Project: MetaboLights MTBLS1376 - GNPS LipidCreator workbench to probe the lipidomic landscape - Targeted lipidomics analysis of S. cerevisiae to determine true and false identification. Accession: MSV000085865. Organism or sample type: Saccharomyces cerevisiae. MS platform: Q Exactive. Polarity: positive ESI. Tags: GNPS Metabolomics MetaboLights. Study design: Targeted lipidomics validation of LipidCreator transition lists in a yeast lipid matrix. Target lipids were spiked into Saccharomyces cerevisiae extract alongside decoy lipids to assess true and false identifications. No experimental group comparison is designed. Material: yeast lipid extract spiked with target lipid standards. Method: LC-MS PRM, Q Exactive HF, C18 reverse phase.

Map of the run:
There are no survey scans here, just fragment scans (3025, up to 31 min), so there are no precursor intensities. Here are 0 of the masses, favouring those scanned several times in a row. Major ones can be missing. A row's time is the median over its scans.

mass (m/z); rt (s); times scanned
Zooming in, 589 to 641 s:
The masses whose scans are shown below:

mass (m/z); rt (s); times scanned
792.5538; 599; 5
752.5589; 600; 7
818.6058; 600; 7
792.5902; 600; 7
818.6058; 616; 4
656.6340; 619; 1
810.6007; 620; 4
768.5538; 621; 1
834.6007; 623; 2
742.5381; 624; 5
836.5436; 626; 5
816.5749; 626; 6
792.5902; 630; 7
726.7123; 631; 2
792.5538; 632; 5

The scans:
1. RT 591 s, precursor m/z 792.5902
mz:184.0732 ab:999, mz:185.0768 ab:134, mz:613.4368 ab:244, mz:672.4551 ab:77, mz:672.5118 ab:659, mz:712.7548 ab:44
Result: [M+H]+ of PC O-38:6, C46H82NO7P (rule-based lipid annotation).

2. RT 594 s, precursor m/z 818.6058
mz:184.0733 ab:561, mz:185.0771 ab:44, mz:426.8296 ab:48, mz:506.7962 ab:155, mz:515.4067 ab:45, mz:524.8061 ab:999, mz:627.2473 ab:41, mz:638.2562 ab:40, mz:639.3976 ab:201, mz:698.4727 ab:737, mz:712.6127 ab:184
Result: ether phosphatidylcholine; PC O-40:7; C48H84NO7P; [M+H]+. Sum composition; the individual chains are not resolved.

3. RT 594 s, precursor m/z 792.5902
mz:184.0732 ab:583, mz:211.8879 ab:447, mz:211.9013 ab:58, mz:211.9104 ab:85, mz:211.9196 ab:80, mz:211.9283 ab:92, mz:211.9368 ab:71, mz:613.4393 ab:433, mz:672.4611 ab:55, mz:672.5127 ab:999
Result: ether phosphatidylcholine; PC O-38:6; C46H82NO7P; [M+H]+. Only the total of carbons and double bonds is known.

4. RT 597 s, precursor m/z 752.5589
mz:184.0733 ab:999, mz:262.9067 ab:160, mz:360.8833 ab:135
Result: Tentative composition C43H79NO7P+. Confidence 0.79.

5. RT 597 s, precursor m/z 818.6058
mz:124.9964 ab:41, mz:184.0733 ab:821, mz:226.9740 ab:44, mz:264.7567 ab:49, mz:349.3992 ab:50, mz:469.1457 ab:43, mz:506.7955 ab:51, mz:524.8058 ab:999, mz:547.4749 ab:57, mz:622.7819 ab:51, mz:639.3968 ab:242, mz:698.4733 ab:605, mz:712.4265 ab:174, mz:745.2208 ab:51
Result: ether phosphatidylcholine; PC O-40:7; C48H84NO7P; [M+H]+.

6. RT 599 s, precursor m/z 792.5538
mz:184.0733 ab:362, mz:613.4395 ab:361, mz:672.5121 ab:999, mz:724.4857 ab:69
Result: Tentative composition C45H79NO8P+. Confidence 0.71.

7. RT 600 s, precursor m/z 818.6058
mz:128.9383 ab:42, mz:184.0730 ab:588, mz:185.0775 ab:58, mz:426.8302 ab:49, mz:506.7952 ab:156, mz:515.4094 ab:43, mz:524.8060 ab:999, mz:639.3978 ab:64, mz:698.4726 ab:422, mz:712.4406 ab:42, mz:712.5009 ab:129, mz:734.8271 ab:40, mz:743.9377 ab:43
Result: Lipid: PC O-40:7 (C48H84NO7P, [M+H]+).

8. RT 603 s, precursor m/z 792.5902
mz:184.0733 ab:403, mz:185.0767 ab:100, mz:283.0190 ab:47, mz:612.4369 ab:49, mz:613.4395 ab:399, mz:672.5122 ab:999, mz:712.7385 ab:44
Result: Likely formula C46H82NO7P ([M+H]+, ion C46H83NO7P+). Confidence 0.88.

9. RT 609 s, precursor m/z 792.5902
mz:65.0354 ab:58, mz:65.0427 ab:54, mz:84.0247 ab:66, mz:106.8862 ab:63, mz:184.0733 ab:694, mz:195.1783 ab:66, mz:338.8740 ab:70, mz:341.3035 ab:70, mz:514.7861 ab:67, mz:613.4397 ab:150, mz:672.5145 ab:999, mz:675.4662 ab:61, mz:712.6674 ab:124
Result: Level 3: PC O-38:6 | C46H82NO7P | [M+H]+.

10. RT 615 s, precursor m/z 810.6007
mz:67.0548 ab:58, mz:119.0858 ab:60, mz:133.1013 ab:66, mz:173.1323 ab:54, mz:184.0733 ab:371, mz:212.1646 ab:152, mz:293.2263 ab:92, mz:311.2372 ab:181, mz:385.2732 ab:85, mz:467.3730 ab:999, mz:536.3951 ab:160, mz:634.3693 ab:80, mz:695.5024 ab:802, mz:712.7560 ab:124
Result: Likely the lipid PC 38:4 (C46H84NO8P, [M+H]+). Confidence 0.78.

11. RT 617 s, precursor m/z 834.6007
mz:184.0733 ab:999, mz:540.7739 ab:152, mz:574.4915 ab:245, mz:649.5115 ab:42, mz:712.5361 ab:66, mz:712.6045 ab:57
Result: Level 3: PC 40:6 | C48H84NO8P | [M+H]+. Only the total of carbons and double bonds is known.

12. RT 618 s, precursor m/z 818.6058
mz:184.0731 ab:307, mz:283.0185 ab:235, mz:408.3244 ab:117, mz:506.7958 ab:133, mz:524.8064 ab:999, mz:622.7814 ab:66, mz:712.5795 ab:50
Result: Tentative composition C48H85NO7P+. Much of the strong signal is not assigned to this ion.

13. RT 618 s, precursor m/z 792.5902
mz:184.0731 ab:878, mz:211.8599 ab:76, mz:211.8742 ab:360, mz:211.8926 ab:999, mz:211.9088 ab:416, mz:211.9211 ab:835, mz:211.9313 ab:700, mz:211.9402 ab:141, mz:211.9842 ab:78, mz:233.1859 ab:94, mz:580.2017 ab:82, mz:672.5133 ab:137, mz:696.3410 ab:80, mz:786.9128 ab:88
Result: Level 3: PC O-38:6 | C46H82NO7P | [M+H]+.

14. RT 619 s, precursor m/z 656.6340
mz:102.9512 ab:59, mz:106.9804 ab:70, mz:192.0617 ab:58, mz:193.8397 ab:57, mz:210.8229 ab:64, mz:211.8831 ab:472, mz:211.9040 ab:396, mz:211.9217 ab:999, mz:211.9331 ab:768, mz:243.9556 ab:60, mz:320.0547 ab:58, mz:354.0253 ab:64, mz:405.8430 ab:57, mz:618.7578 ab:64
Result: Likely inorganic or metal-containing ion. Confidence 0.80.

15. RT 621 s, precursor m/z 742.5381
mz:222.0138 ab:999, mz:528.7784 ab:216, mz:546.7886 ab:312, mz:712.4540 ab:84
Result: Tentative composition C41H77NO8P+. The call may need more than this one scan.

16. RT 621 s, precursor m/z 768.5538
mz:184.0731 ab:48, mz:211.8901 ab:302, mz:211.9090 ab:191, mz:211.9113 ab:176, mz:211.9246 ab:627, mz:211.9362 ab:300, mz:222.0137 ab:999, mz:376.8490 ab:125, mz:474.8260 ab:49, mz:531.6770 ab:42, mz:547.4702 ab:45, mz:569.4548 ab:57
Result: Tentative composition C43H79NO8P+. Much of the strong signal is not assigned to this ion.

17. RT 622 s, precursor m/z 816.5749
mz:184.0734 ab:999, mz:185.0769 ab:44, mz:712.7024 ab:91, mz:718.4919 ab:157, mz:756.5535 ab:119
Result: Tentatively the lipid PC 36:3;O2 (C44H82NO10P, [M+H]+). Confidence 0.70.

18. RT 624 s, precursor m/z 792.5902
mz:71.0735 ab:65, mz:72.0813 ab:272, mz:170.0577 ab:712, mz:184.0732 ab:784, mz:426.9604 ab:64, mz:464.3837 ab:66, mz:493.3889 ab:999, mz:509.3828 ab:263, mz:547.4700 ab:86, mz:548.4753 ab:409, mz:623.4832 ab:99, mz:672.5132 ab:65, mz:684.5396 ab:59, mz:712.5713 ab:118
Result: Level 3: PC O-38:6 | C46H82NO7P | [M+H]+.

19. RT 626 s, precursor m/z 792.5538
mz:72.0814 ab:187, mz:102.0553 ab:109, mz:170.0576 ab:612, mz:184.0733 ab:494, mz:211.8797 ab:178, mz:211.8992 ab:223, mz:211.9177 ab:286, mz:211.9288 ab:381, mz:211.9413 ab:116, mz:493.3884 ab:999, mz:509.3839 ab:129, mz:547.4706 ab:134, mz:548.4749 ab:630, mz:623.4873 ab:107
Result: Tentatively PE-NMe2(18:3(9Z,12Z,15Z)/20:3(5Z,8Z,11Z)), CCC=CCC=CCC=CCCCCCCCC(=O)OCC(COP(=O)(O)OCCN(C)C)OC(=O)CCCC=CCC=CCC=CCCCCCCCC or a related isomer (C45H78NO8P, [M+H]+). Confidence 0.51. Likely class: Glycerophospholipids.

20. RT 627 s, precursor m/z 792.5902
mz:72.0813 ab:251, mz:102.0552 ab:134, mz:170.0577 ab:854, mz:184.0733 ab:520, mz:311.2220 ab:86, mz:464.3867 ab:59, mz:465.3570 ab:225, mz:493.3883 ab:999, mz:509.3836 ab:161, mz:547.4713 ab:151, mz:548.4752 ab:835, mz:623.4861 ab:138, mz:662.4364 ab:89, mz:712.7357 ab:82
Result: Lipid: PC O-38:6 (C46H82NO7P, [M+H]+). Sum composition; the individual chains are not resolved.

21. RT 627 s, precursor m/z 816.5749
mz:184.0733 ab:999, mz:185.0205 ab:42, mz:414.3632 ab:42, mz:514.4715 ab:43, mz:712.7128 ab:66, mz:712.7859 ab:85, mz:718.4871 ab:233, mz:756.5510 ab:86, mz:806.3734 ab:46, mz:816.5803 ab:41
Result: Tentatively the lipid PC 36:3;O2 (C44H82NO10P, [M+H]+). A better scan would help confirm this. Confidence 0.69.

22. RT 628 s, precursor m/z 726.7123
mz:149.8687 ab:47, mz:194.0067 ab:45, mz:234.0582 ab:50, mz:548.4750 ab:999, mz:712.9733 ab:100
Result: Tentative composition C49H92NO2+. Much of the strong signal is not assigned to this ion.

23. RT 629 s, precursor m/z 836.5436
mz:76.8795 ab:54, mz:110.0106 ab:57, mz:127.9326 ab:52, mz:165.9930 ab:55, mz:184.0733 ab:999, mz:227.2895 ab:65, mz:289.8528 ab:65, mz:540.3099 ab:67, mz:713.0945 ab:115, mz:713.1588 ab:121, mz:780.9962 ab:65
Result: Likely the lipid PC 38:7;O2 (C46H78NO10P, [M+H]+). Confidence 0.75.

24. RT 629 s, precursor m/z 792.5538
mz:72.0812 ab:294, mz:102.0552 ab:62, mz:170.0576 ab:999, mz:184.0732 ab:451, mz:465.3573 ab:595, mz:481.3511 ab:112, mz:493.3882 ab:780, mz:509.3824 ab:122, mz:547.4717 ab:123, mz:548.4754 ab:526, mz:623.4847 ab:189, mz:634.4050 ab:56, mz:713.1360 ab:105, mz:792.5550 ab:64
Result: Tentatively PE-NMe2(16:1(9Z)/22:5(4Z,7Z,10Z,13Z,16Z)), CCCCCC=CCC=CCC=CCC=CCC=CCCC(=O)OC(COC(=O)CCCCCCCC=CCCCCCC)COP(=O)(O)OCCN(C)C or a related isomer (C45H78NO8P, [M+H]+). Confidence 0.52.

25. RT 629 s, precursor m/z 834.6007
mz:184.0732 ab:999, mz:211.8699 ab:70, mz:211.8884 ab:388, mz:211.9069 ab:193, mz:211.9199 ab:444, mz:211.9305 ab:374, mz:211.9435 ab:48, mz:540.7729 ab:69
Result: Lipid: PC 40:6 (C48H84NO8P, [M+H]+).

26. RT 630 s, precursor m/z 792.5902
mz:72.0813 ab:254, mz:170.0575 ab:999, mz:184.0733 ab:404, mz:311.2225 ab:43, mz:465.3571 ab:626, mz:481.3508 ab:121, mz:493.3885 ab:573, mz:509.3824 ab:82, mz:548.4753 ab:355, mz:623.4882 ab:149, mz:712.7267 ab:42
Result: Tentatively the lipid PC O-38:6 (C46H82NO7P, [M+H]+).

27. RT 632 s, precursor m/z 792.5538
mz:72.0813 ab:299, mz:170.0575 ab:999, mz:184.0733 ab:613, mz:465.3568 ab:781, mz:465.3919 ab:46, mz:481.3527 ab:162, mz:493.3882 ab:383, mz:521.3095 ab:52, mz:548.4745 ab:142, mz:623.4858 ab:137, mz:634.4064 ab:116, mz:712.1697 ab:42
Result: The ion is C45H79NO8P+. Confidence 0.92. Likely class: Glycerophospholipids.

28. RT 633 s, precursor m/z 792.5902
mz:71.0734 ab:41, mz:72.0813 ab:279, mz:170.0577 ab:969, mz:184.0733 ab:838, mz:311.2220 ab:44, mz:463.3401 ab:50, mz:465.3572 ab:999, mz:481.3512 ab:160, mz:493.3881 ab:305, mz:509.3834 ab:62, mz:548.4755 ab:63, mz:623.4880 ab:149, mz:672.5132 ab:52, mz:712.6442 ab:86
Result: ether phosphatidylcholine; PC O-38:6; C46H82NO7P; [M+H]+.

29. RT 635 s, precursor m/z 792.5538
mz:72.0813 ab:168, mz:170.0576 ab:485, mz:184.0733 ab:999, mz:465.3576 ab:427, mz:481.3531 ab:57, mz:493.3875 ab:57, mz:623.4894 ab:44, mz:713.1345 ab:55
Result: The ion is C45H79NO8P+. Confidence 0.92. Likely class: Glycerophospholipids.

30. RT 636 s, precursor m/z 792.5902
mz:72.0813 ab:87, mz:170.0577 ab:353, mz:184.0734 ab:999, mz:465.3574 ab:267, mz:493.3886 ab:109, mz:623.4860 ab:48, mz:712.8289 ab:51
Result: ether phosphatidylcholine; PC O-38:6; C46H82NO7P; [M+H]+.

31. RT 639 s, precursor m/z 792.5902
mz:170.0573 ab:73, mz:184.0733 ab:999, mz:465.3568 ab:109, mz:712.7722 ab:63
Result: [M+H]+ of PC O-38:6, C46H82NO7P (rule-based lipid annotation). Sum composition; the individual chains are not resolved.

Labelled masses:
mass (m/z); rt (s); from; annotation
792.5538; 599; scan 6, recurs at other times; tentatively C45H79NO8P+ (perhaps background, or a peak's tail)
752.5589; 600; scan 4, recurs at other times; tentatively C43H79NO7P+ (perhaps background, or a peak's tail)
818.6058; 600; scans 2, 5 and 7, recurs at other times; PC O-40:7, C48H84NO7P [M+H]+ (perhaps background, or a peak's tail)
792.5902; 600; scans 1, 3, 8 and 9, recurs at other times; PC O-38:6, C46H82NO7P [M+H]+ (perhaps background, or a peak's tail)
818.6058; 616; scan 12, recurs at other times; tentatively C48H85NO7P+ (the spectrum may be mixed) (perhaps background, or a peak's tail)
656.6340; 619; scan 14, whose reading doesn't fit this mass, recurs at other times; unknown (perhaps background, or a peak's tail)
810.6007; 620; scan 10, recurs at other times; likely PC 38:4, C46H84NO8P [M+H]+ (perhaps background, or a peak's tail)
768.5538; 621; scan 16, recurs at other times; tentatively C43H79NO8P+ (the spectrum may be mixed) (perhaps background, or a peak's tail)
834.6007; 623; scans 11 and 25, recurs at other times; PC 40:6, C48H84NO8P [M+H]+ (perhaps background, or a peak's tail)
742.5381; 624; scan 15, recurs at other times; tentatively C41H77NO8P+ (perhaps background, or a peak's tail)
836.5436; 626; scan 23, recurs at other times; likely PC 38:7;O2, C46H78NO10P [M+H]+ (perhaps background, or a peak's tail)
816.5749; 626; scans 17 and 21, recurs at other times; tentatively PC 36:3;O2, C44H82NO10P [M+H]+ (perhaps background, or a peak's tail)
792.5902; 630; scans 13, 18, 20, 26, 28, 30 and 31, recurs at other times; PC O-38:6, C46H82NO7P [M+H]+ (perhaps background, or a peak's tail)
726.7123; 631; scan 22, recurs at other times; tentatively C49H92NO2+ (the spectrum may be mixed) (perhaps background, or a peak's tail)
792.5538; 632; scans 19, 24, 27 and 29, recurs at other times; tentatively PE-NMe2(18:3(9Z,12Z,15Z)/20:3(5Z,8Z,11Z)) or an isomer, C45H78NO8P [M+H]+ (perhaps background, or a peak's tail)